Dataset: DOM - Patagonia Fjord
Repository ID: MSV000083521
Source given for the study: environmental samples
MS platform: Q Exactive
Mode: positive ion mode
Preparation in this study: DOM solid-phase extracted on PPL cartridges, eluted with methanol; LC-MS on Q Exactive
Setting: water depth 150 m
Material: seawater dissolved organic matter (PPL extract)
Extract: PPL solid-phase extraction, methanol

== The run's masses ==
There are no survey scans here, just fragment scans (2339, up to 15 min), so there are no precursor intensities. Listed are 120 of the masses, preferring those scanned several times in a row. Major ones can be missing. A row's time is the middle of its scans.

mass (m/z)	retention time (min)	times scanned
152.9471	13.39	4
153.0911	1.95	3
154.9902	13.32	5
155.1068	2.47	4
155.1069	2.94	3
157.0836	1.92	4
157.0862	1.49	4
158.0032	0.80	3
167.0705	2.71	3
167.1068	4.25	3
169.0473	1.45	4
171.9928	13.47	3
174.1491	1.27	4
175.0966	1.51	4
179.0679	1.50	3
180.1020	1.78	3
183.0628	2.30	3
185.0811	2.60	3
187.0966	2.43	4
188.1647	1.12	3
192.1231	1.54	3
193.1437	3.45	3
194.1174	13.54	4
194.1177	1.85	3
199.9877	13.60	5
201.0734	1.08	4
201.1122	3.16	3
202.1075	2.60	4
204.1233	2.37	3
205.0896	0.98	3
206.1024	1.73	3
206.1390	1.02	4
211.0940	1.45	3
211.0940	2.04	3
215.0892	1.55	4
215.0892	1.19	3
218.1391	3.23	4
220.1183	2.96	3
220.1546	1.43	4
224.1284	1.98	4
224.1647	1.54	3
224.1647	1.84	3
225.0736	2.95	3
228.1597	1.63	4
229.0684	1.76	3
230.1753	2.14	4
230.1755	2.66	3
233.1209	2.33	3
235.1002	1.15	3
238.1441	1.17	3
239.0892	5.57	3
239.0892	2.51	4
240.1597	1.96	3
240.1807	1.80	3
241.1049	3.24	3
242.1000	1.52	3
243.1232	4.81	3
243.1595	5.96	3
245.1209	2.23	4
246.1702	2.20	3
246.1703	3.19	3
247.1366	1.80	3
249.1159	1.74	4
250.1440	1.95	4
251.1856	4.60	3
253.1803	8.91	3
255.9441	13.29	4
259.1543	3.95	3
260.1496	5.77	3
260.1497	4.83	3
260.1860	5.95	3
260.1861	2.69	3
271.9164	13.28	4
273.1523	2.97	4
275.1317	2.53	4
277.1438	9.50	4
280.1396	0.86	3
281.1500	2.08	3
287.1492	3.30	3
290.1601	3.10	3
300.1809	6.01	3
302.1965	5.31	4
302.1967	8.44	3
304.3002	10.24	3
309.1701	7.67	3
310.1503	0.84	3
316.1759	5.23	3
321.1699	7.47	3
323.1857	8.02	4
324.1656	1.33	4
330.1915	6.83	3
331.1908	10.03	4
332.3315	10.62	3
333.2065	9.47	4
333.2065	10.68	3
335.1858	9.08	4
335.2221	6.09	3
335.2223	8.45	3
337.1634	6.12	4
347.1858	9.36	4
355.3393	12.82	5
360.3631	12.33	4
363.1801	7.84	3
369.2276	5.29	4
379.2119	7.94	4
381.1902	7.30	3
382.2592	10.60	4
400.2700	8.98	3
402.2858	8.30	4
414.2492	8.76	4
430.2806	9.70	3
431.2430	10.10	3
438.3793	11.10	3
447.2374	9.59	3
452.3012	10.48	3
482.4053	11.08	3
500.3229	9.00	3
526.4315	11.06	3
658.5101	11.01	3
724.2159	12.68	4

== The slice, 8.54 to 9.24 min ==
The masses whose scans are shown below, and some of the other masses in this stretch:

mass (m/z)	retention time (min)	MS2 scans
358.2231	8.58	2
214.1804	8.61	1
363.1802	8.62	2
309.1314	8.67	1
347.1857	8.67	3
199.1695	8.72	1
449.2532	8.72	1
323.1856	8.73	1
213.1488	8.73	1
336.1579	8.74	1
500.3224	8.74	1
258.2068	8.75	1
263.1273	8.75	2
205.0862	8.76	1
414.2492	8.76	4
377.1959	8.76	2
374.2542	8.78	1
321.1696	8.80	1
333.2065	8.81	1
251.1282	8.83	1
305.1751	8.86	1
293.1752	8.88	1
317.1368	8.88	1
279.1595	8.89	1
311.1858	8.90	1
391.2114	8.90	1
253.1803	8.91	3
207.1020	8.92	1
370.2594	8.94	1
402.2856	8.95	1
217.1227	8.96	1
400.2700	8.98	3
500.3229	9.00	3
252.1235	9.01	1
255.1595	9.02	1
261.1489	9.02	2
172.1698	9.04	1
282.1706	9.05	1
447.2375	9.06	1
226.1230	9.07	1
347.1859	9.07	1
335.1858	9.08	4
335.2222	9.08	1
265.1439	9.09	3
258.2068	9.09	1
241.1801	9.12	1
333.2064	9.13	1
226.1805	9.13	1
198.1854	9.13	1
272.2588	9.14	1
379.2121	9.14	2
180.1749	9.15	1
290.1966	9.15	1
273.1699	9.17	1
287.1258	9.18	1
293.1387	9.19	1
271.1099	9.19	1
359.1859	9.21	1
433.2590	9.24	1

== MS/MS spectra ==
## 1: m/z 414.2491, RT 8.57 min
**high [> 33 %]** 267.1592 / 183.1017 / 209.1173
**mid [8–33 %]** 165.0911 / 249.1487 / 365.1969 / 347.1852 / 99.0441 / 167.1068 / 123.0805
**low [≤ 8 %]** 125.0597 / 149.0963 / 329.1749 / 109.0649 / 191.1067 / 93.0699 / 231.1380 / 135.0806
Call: Likely formula C21H32O7 ([M+NH4]+, ion C21H36NO7+). (p = 0.98).
Peak assignments:
  93.0699 C7H9+
  99.0441 C5H7O2+
  109.0649 C7H9O+
  167.1068 C10H15O2+
  183.1017 C10H15O3+
  191.1067 C12H15O2+
  209.1173 C12H17O3+
  249.1487 C15H21O3+ (loss of C6H15NO4)
  267.1592 C15H23O4+ (loss of C6H13NO3)
  329.1749 C20H25O4+
  347.1852 C20H27O5+
  365.1969 C20H29O6+

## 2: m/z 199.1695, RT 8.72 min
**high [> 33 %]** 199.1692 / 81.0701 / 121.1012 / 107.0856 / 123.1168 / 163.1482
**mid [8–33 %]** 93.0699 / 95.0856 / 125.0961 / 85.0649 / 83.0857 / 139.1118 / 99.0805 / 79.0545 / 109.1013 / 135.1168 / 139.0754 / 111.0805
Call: Likely formula C12H22O2 ([M+H]+, ion C12H23O2+). (p = 0.81).
Peak assignments:
  79.0545 C6H7+
  81.0701 C6H9+ (loss of C6H14O2)
  83.0857 C6H11+ (loss of C6H12O2)
  85.0649 C5H9O+ (loss of C7H14O)
  93.0699 C7H9+
  95.0856 C7H11+ (loss of C5H12O2)
  99.0805 C6H11O+ (loss of C6H12O)
  107.0856 C8H11+
  109.1013 C8H13+ (loss of C4H10O2)
  111.0805 C7H11O+ (loss of C5H12O)
  123.1168 C9H15+ (loss of C3H8O2)
  125.0961 C8H13O+ (loss of C4H10O)
  135.1168 C10H15+
  139.1118 C9H15O+ (loss of C3H8O)
  163.1482 C12H19+ (loss of 2 H2O)
  199.1692 C12H23O2+ precursor

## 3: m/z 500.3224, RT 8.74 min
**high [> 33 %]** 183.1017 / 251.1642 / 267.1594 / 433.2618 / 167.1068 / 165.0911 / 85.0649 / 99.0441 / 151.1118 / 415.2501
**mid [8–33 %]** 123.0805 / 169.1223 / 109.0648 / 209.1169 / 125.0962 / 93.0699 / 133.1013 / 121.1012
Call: Likely formula C26H42O8 ([M+NH4]+, ion C26H46NO8+). (p = 0.91).
Peak assignments:
  85.0649 C5H9O+
  93.0699 C7H9+
  99.0441 C5H7O2+
  109.0648 C7H9O+
  125.0962 C8H13O+
  151.1118 C10H15O+
  167.1068 C10H15O2+
  169.1223 C10H17O2+
  183.1017 C10H15O3+
  209.1169 C12H17O3+
  251.1642 C15H23O3+
  267.1594 C15H23O4+

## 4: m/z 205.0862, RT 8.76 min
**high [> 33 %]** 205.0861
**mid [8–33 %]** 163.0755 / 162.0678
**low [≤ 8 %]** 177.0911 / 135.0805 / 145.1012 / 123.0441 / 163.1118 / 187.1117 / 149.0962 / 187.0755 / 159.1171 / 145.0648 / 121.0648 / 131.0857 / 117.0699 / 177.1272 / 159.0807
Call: Composition C12H13O3+; not identified further. (p = 1.00).
Peak assignments:
  117.0699 C9H9+ (loss of C3H4O3)
  123.0441 C7H7O2+ (loss of C5H6O)
  131.0857 C10H11+ (loss of C2H2O3)
  145.0648 C10H9O+ (loss of C2H4O2)
  159.0807 C11H11O+ (loss of CH2O2)
  162.0678 C10H10O2+•
  163.0755 C10H11O2+ (loss of C2H2O)
  177.0911 C11H13O2+ (loss of CO)
  187.0755 C12H11O2+ (loss of H2O)
  205.0861 C12H13O3+ precursor

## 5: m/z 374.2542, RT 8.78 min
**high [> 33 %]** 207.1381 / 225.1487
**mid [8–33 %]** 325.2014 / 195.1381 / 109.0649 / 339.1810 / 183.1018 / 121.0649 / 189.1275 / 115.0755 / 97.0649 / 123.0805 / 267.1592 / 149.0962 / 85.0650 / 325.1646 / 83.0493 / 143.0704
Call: Likely formula C19H32O6 ([M+NH4]+, ion C19H36NO6+). (p = 0.89).
Peak assignments:
  83.0493 C5H7O+
  85.0650 C5H9O+
  97.0649 C6H9O+
  109.0649 C7H9O+
  115.0755 C6H11O2+
  143.0704 C7H11O3+
  183.1018 C10H15O3+ (loss of C9H21NO3)
  189.1275 C13H17O+
  195.1381 C12H19O2+ (loss of C7H17NO4)
  225.1487 C13H21O3+ (loss of C6H15NO3)
  325.2014 C18H29O5+

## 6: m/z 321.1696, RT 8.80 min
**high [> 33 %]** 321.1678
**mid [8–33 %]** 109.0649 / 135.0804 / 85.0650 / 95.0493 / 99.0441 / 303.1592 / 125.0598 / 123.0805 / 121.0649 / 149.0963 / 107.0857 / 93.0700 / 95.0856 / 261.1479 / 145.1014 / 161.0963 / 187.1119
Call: Composition C18H25O5+; not identified further. (p = 0.99).
Peak assignments:
  85.0650 C5H9O+
  93.0700 C7H9+
  95.0493 C6H7O+
  95.0856 C7H11+
  99.0441 C5H7O2+
  107.0857 C8H11+
  109.0649 C7H9O+
  161.0963 C11H13O+ (loss of C7H12O4)
  187.1119 C13H15O+ (loss of C5H10O4)
  261.1479 C16H21O3+ (loss of C2H4O2)
  303.1592 C18H23O4+ (loss of H2O)
  321.1678 C18H25O5+ precursor

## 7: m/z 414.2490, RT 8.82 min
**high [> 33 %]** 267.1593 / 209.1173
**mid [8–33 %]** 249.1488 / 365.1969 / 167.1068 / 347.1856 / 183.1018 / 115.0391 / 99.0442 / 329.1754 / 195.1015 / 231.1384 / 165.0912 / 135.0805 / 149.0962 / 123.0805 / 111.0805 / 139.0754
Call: Likely formula C21H32O7 ([M+NH4]+, ion C21H36NO7+). (p = 0.97).
Peak assignments:
  99.0442 C5H7O2+
  111.0805 C7H11O+
  115.0391 C5H7O3+
  139.0754 C8H11O2+
  167.1068 C10H15O2+
  183.1018 C10H15O3+
  195.1015 C11H15O3+
  209.1173 C12H17O3+
  249.1488 C15H21O3+ (loss of C6H15NO4)
  267.1593 C15H23O4+ (loss of C6H13NO3)
  329.1754 C20H25O4+
  347.1856 C20H27O5+
  365.1969 C20H29O6+

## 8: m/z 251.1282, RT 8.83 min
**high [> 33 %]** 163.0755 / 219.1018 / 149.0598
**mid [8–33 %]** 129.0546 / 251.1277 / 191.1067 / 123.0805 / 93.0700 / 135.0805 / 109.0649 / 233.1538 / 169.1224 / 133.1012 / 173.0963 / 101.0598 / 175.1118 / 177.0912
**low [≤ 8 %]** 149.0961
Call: Likely formula C14H18O4 ([M+H]+, ion C14H19O4+). (p = 0.83).
Peak assignments:
  93.0700 C7H9+ (loss of C7H10O4)
  101.0598 C5H9O2+ (loss of C9H10O2)
  109.0649 C7H9O+ (loss of C7H10O3)
  129.0546 C6H9O3+ (loss of C8H10O)
  149.0598 C9H9O2+ (loss of C5H10O2)
  163.0755 C10H11O2+ (loss of C4H8O2)
  169.1224 C10H17O2+ (loss of C4H2O2)
  173.0963 C12H13O+ (loss of C2H6O3)
  175.1118 C12H15O+ (loss of C2H4O3)
  177.0912 C11H13O2+ (loss of C3H6O2)
  191.1067 C12H15O2+ (loss of C2H4O2)
  219.1018 C13H15O3+ (loss of CH4O)
  251.1277 C14H19O4+ precursor

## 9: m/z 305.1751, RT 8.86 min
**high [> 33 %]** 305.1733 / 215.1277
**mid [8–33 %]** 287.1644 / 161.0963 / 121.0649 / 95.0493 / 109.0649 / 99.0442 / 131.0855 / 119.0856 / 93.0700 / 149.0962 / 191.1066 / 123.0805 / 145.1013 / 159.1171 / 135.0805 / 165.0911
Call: Composition C18H25O4+; not identified further. (p = 1.00).
Peak assignments:
  93.0700 C7H9+
  95.0493 C6H7O+
  99.0442 C5H7O2+
  109.0649 C7H9O+ (loss of C11H16O3)
  119.0856 C9H11+ (loss of C9H14O4)
  131.0855 C10H11+ (loss of C8H14O4)
  159.1171 C12H15+ (loss of C6H10O4)
  161.0963 C11H13O+ (loss of C7H12O3)
  191.1066 C12H15O2+ (loss of C6H10O2)
  215.1277 C11H19O4+ (loss of C7H6)
  287.1644 C18H23O3+ (loss of H2O)
  305.1733 C18H25O4+ precursor

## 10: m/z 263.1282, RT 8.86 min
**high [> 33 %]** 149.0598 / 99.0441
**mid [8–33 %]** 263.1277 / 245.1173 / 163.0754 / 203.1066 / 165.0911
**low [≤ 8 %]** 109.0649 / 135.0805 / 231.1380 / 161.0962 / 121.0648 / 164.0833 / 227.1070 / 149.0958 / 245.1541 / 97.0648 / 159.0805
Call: Composition C15H19O4+; not identified further. (p = 1.00).
Peak assignments:
  97.0648 C6H9O+ (loss of C9H10O3)
  99.0441 C5H7O2+ (loss of C10H12O2)
  109.0649 C7H9O+ (loss of C8H10O3)
  149.0598 C9H9O2+ (loss of C6H10O2)
  159.0805 C11H11O+ (loss of C4H8O3)
  161.0962 C11H13O+ (loss of C4H6O3)
  163.0754 C10H11O2+ (loss of C5H8O2)
  203.1066 C13H15O2+ (loss of C2H4O2)
  227.1070 C15H15O2+ (loss of 2 H2O)
  245.1173 C15H17O3+ (loss of H2O)
  263.1277 C15H19O4+ precursor

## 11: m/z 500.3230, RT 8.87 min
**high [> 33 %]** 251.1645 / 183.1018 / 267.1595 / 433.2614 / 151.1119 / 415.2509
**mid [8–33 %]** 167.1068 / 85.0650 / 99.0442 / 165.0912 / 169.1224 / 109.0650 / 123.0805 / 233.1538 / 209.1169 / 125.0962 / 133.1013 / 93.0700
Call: Likely formula C26H42O8 ([M+NH4]+, ion C26H46NO8+). (p = 0.91).
Peak assignments:
  85.0650 C5H9O+
  93.0700 C7H9+
  99.0442 C5H7O2+
  109.0650 C7H9O+
  125.0962 C8H13O+
  151.1119 C10H15O+
  167.1068 C10H15O2+
  169.1224 C10H17O2+
  183.1018 C10H15O3+
  209.1169 C12H17O3+
  233.1538 C15H21O2+
  251.1645 C15H23O3+
  267.1595 C15H23O4+

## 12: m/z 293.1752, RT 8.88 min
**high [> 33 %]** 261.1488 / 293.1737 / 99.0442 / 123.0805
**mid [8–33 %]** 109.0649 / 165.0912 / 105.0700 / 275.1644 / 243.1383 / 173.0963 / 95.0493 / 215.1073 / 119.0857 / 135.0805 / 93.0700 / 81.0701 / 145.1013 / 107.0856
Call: Composition C17H25O4+; not identified further. (p = 1.00).
Peak assignments:
  81.0701 C6H9+
  93.0700 C7H9+
  95.0493 C6H7O+ (loss of C11H18O3)
  99.0442 C5H7O2+ (loss of C12H18O2)
  105.0700 C8H9+ (loss of C9H16O4)
  107.0856 C8H11+ (loss of C9H14O4)
  109.0649 C7H9O+ (loss of C10H16O3)
  119.0857 C9H11+ (loss of C8H14O4)
  173.0963 C12H13O+ (loss of C5H12O3)
  215.1073 C14H15O2+
  243.1383 C16H19O2+
  261.1488 C16H21O3+ (loss of CH4O)
  275.1644 C17H23O3+ (loss of H2O)
  293.1737 C17H25O4+ precursor

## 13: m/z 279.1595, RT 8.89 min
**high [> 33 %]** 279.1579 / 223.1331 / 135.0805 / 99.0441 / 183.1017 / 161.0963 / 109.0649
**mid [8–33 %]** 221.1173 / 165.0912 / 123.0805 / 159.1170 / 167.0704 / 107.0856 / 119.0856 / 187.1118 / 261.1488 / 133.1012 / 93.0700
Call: Composition C16H23O4+; not identified further. (p = 1.00).
Peak assignments:
  93.0700 C7H9+ (loss of C9H14O4)
  99.0441 C5H7O2+ (loss of C11H16O2)
  107.0856 C8H11+ (loss of C8H12O4)
  109.0649 C7H9O+ (loss of C9H14O3)
  119.0856 C9H11+ (loss of C7H12O4)
  159.1170 C12H15+ (loss of C4H8O4)
  161.0963 C11H13O+ (loss of C5H10O3)
  167.0704 C9H11O3+ (loss of C7H12O)
  183.1017 C10H15O3+ (loss of C6H8O)
  187.1118 C13H15O+ (loss of C3H8O3)
  221.1173 C13H17O3+ (loss of C3H6O)
  223.1331 C13H19O3+ (loss of C3H4O)
  261.1488 C16H21O3+ (loss of H2O)
  279.1579 C16H23O4+ precursor

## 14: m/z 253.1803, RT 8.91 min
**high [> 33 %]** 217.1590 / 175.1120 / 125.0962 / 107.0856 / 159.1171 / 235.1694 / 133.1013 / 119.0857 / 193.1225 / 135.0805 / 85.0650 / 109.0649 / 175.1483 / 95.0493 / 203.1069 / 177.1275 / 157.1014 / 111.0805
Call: Composition C15H25O3+; not identified further. (p = 1.00).
Peak assignments:
  85.0650 C5H9O+ (loss of C10H16O2)
  95.0493 C6H7O+ (loss of C9H18O2)
  107.0856 C8H11+ (loss of C7H14O3)
  109.0649 C7H9O+ (loss of C8H16O2)
  111.0805 C7H11O+ (loss of C8H14O2)
  119.0857 C9H11+ (loss of C6H14O3)
  125.0962 C8H13O+ (loss of C7H12O2)
  157.1014 C12H13+
  159.1171 C12H15+
  175.1120 C12H15O+
  175.1483 C13H19+ (loss of C2H6O3)
  177.1275 C12H17O+ (loss of C3H8O2)
  193.1225 C12H17O2+ (loss of C3H8O)
  217.1590 C15H21O+ (loss of 2 H2O)
  235.1694 C15H23O2+ (loss of H2O)

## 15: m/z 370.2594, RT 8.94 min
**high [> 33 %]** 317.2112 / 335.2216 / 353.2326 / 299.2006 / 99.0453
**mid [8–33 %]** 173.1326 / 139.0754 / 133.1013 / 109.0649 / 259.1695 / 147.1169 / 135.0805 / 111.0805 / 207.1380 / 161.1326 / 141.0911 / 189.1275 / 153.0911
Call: Likely formula C20H32O5 ([M+NH4]+, ion C20H36NO5+). (p = 0.98).
Peak assignments:
  109.0649 C7H9O+
  111.0805 C7H11O+
  139.0754 C8H11O2+
  141.0911 C8H13O2+
  147.1169 C11H15+
  153.0911 C9H13O2+
  161.1326 C12H17+
  173.1326 C13H17+
  189.1275 C13H17O+
  207.1380 C13H19O2+ (loss of C7H17NO3)
  259.1695 C17H23O2+
  299.2006 C20H27O2+
  317.2112 C20H29O3+ (loss of 2 H2O + NH3)
  335.2216 C20H31O4+ (loss of H2O + NH3)
  353.2326 C20H33O5+ (loss of NH3)

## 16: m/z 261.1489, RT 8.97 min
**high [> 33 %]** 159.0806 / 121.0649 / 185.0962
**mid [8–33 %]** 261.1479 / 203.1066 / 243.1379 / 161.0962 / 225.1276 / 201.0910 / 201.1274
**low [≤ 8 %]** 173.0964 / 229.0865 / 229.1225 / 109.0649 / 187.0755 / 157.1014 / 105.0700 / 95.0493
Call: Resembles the [M+H]+ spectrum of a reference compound (Cc1ccc2c(c1)C1(C(C)C)CCC2(C)OO1, m/z 233.1536); the precursor differs by +CO. 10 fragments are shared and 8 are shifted. Ion C16H21O3+, neutral C16H20O3. The link is tentative.
Peak assignments:
  105.0700 C8H9+ (loss of C8H12O3)
  157.1014 C12H13+ (loss of C4H8O3)
  159.0806 C11H11O+ (loss of C5H10O2)
  173.0964 C12H13O+ (loss of C4H8O2)
  185.0962 C13H13O+ (loss of C3H8O2)
  187.0755 C12H11O2+ (loss of C4H10O)
  201.0910 C13H13O2+ (loss of C3H8O)
  203.1066 C13H15O2+ (loss of C3H6O)
  243.1379 C16H19O2+ (loss of H2O)
  261.1479 C16H21O3+ precursor

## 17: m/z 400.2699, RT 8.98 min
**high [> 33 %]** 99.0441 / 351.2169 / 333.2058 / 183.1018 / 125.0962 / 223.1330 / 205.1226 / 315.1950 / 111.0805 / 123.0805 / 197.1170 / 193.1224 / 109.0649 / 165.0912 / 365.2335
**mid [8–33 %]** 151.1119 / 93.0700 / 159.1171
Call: Likely formula C21H34O6 ([M+NH4]+, ion C21H38NO6+). (p = 0.89).
Peak assignments:
  93.0700 C7H9+
  99.0441 C5H7O2+
  109.0649 C7H9O+
  111.0805 C7H11O+
  125.0962 C8H13O+
  151.1119 C10H15O+
  159.1171 C12H15+
  183.1018 C10H15O3+
  193.1224 C12H17O2+
  197.1170 C11H17O3+
  205.1226 C13H17O2+
  223.1330 C13H19O3+ (loss of C8H19NO3)
  315.1950 C20H27O3+
  333.2058 C20H29O4+
  351.2169 C20H31O5+

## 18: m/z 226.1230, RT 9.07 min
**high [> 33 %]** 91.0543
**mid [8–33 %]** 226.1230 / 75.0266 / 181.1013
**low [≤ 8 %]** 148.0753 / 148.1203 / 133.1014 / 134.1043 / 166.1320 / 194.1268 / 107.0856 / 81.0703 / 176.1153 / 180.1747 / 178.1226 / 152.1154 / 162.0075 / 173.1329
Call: Composition C15H16NO+; not identified further. (p = 1.00).
Peak assignments:
  91.0543 C7H7+ (loss of C8H9NO)
  148.0753 C9H10NO+ (loss of C6H6)
  181.1013 C14H13+ (loss of CH3NO)
  226.1230 C15H16NO+ precursor

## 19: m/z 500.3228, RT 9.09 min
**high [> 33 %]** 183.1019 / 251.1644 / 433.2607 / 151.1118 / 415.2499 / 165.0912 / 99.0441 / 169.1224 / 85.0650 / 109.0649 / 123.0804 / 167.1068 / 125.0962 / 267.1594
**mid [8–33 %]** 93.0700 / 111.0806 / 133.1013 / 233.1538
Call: Likely formula C26H42O8 ([M+NH4]+, ion C26H46NO8+). (p = 0.91).
Peak assignments:
  85.0650 C5H9O+
  93.0700 C7H9+
  99.0441 C5H7O2+
  109.0649 C7H9O+
  111.0806 C7H11O+
  125.0962 C8H13O+
  151.1118 C10H15O+
  167.1068 C10H15O2+
  169.1224 C10H17O2+
  183.1019 C10H15O3+
  233.1538 C15H21O2+
  251.1644 C15H23O3+
  267.1594 C15H23O4+

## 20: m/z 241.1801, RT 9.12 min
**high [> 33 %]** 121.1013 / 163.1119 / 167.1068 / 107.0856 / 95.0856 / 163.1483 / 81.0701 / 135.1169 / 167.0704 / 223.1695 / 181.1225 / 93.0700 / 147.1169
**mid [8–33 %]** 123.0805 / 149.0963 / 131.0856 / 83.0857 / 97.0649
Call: Likely formula C14H24O3 ([M+H]+, ion C14H25O3+). (p = 0.84).
Peak assignments:
  81.0701 C6H9+ (loss of C8H16O3)
  83.0857 C6H11+ (loss of C8H14O3)
  93.0700 C7H9+ (loss of C7H16O3)
  95.0856 C7H11+ (loss of C7H14O3)
  97.0649 C6H9O+ (loss of C8H16O2)
  107.0856 C8H11+ (loss of C6H14O3)
  131.0856 C10H11+
  135.1169 C10H15+ (loss of C4H10O3)
  147.1169 C11H15+
  163.1119 C11H15O+
  163.1483 C12H19+ (loss of C2H6O3)
  167.1068 C10H15O2+ (loss of C4H10O)
  181.1225 C11H17O2+ (loss of C3H8O)
  223.1695 C14H23O2+ (loss of H2O)

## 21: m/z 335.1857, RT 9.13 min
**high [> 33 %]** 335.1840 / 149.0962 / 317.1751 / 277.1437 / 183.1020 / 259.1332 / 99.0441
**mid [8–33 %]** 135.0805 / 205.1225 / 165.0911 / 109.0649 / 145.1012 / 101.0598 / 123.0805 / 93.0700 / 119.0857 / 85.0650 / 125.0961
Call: Composition C19H27O5+; not identified further. (p = 0.97).
Peak assignments:
  85.0650 C5H9O+
  93.0700 C7H9+
  99.0441 C5H7O2+
  101.0598 C5H9O2+
  109.0649 C7H9O+
  119.0857 C9H11+
  125.0961 C8H13O+
  183.1020 C10H15O3+ (loss of C9H12O2)
  205.1225 C13H17O2+ (loss of C6H10O3)
  259.1332 C16H19O3+ (loss of C3H8O2)
  277.1437 C16H21O4+ (loss of C3H6O)
  317.1751 C19H25O4+ (loss of H2O)
  335.1840 C19H27O5+ precursor

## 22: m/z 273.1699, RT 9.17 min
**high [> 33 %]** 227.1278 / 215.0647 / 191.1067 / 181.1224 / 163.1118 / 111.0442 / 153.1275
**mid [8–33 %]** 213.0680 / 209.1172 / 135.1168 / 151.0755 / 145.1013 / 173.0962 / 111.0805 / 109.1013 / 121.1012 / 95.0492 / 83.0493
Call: Likely formula C14H24O5 ([M+H]+, ion C14H25O5+). (p = 0.97).
Peak assignments:
  83.0493 C5H7O+ (loss of C9H18O4)
  95.0492 C6H7O+ (loss of C8H18O4)
  109.1013 C8H13+ (loss of C6H12O5)
  111.0442 C6H7O2+ (loss of C8H18O3)
  111.0805 C7H11O+ (loss of C7H14O4)
  135.1168 C10H15+ (loss of C4H10O5)
  153.1275 C10H17O+ (loss of C4H8O4)
  163.1118 C11H15O+
  173.0962 C12H13O+
  181.1224 C11H17O2+ (loss of C3H8O3)
  191.1067 C12H15O2+
  209.1172 C12H17O3+
  227.1278 C12H19O4+ (loss of C2H6O)

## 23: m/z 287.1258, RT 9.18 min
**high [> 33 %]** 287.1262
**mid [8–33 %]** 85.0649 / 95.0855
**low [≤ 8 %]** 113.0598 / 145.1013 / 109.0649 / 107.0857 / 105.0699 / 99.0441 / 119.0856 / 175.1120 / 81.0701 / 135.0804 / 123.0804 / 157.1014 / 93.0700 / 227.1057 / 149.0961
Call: Best ion formula, uncertain: C15H20NaO4+. (p = 0.76).
Peak assignments:
  81.0701 C6H9+
  85.0649 C5H9O+
  93.0700 C7H9+ (loss of C8H11NaO4)
  95.0855 C7H11+ (loss of C8H9NaO4)
  99.0441 C5H7O2+ (loss of C10H13NaO2)
  105.0699 C8H9+ (loss of C7H11NaO4)
  107.0857 C8H11+ (loss of C7H9NaO4)
  109.0649 C7H9O+ (loss of C8H11NaO3)
  113.0598 C6H9O2+ (loss of C9H11NaO2)
  119.0856 C9H11+ (loss of C6H9NaO4)
  157.1014 C12H13+ (loss of C3H7NaO4)
  175.1120 C12H15O+ (loss of C3H5NaO3)
  287.1262 C15H20NaO4+ precursor

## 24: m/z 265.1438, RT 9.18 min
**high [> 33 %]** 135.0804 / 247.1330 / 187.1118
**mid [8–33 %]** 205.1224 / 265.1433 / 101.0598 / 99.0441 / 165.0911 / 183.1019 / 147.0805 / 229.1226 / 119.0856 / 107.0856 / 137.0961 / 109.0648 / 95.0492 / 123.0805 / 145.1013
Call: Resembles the [M+H]+ spectrum of Rupestonic acid (C=C(C(=O)O)C1CCC(C)C2CC(=O)C(C)=C2C1, m/z 249.1485); the precursor differs by +O. (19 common, 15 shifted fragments) So [M+H]+ of C15H20O4. The link is tentative.
Peak assignments:
  95.0492 C6H7O+ (loss of C9H14O3)
  99.0441 C5H7O2+ (loss of C10H14O2)
  107.0856 C8H11+ (loss of C7H10O4)
  109.0648 C7H9O+ (loss of C8H12O3)
  119.0856 C9H11+ (loss of C6H10O4)
  147.0805 C10H11O+ (loss of C5H10O3)
  187.1118 C13H15O+ (loss of C2H6O3)
  205.1224 C13H17O2+ (loss of C2H4O2)
  229.1226 C15H17O2+ (loss of 2 H2O)
  247.1330 C15H19O3+ (loss of H2O)
  265.1433 C15H21O4+ precursor

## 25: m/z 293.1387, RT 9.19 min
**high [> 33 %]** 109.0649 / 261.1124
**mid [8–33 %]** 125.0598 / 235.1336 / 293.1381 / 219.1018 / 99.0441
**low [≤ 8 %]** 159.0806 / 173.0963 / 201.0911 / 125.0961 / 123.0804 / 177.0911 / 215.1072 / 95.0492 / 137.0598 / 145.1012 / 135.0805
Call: Composition C16H21O5+; not identified further. (p = 0.95).
Peak assignments:
  95.0492 C6H7O+ (loss of C10H14O4)
  99.0441 C5H7O2+ (loss of C11H14O3)
  109.0649 C7H9O+ (loss of C9H12O4)
  125.0961 C8H13O+ (loss of C8H8O4)
  137.0598 C8H9O2+ (loss of C8H12O3)
  159.0806 C11H11O+ (loss of C5H10O4)
  173.0963 C12H13O+ (loss of C4H8O4)
  177.0911 C11H13O2+ (loss of C5H8O3)
  201.0911 C13H13O2+ (loss of C3H8O3)
  215.1072 C14H15O2+ (loss of C2H6O3)
  219.1018 C13H15O3+ (loss of C3H6O2)
  235.1336 C14H19O3+ (loss of C2H2O2)
  261.1124 C15H17O4+ (loss of CH4O)
  293.1381 C16H21O5+ precursor

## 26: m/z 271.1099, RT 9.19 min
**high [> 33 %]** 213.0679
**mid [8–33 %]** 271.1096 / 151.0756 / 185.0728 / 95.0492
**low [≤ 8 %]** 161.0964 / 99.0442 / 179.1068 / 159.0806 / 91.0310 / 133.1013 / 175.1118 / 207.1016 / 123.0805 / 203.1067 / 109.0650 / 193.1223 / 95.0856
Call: Best ion formula, uncertain: C14H20ClO3+. (p = 0.61).
Peak assignments:
  95.0492 C6H7O+ (loss of C8H13ClO2)
  99.0442 C5H7O2+ (loss of C9H13ClO)
  151.0756 C9H11O2+ (loss of C5H9ClO)
  161.0964 C11H13O+ (loss of C3H7ClO2)
  185.0728 C10H14ClO+ (loss of C4H6O2)
  213.0679 C11H14ClO2+ (loss of C3H6O)
  271.1096 C14H20ClO3+ precursor

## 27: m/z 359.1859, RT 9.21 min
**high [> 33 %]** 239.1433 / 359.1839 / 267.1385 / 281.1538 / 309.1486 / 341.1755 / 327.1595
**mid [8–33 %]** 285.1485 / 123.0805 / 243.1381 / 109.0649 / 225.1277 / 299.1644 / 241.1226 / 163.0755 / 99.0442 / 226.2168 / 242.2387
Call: Composition C21H27O5+; not identified further. (p = 0.99).
Peak assignments:
  99.0442 C5H7O2+
  109.0649 C7H9O+
  163.0755 C10H11O2+ (loss of C11H16O3)
  225.1277 C16H17O+ (loss of C5H10O4)
  239.1433 C17H19O+ (loss of C4H8O4)
  241.1226 C16H17O2+ (loss of C5H10O3)
  243.1381 C16H19O2+ (loss of C5H8O3)
  267.1385 C18H19O2+ (loss of C3H8O3)
  281.1538 C19H21O2+ (loss of C2H6O3)
  285.1485 C18H21O3+ (loss of C3H6O2)
  299.1644 C19H23O3+ (loss of C2H4O2)
  309.1486 C20H21O3+
  327.1595 C20H23O4+ (loss of CH4O)
  341.1755 C21H25O4+ (loss of H2O)
  359.1839 C21H27O5+ precursor

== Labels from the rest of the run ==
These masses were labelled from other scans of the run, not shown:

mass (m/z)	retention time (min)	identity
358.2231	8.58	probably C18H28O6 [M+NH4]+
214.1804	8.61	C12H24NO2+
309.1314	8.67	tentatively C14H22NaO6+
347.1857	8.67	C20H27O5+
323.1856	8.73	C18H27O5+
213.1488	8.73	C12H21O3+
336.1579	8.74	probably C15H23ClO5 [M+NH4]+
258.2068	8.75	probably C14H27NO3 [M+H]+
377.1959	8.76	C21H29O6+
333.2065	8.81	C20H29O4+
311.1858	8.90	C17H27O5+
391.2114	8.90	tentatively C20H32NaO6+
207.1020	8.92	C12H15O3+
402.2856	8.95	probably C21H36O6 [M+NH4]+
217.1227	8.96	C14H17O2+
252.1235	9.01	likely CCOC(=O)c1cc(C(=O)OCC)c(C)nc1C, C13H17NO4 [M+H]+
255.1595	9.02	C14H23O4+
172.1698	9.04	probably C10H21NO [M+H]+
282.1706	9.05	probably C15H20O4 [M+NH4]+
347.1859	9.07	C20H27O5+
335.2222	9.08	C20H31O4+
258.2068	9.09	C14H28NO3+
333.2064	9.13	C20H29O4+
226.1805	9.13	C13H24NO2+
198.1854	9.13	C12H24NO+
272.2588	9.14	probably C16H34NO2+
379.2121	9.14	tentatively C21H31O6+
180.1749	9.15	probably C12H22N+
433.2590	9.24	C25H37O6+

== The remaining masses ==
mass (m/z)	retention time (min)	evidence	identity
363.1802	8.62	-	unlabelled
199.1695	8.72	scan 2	probably C12H22O2 [M+H]+
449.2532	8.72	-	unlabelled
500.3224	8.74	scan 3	probably C26H42O8 [M+NH4]+
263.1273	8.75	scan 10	C15H19O4+
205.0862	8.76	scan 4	C12H13O3+
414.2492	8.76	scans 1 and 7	probably C21H32O7 [M+NH4]+
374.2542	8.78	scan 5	probably C19H32O6 [M+NH4]+
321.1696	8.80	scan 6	C18H25O5+
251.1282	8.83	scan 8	probably C14H18O4 [M+H]+
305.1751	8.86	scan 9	C18H25O4+
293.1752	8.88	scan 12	C17H25O4+
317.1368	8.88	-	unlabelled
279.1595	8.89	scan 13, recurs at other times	C16H23O4+ (perhaps background, or a peak's tail)
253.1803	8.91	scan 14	C15H25O3+
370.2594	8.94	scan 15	probably C20H32O5 [M+NH4]+
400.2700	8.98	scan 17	probably C21H34O6 [M+NH4]+
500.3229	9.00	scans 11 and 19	probably C26H42O8 [M+NH4]+
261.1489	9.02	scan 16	probably C16H20O3 [M+H]+
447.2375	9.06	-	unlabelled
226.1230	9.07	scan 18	C15H16NO+
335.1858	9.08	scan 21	C19H27O5+
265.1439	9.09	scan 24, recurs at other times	probably C15H20O4 [M+H]+ (perhaps background, or a peak's tail)
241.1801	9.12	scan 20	probably C14H24O3 [M+H]+
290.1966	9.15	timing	probably [M+NH4]+ of the molecule that gives 273.1699 (C14H24O5)
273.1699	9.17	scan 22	probably C14H24O5 [M+H]+
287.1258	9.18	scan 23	tentatively C15H20NaO4+
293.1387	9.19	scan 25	C16H21O5+
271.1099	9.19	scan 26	tentatively C14H20ClO3+
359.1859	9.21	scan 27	C21H27O5+

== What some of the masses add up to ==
- At 9.17 min, 2 masses probably come from one molecule, C14H24O5: 273.1699 [M+H]+ and 290.1966 [M+NH4]+.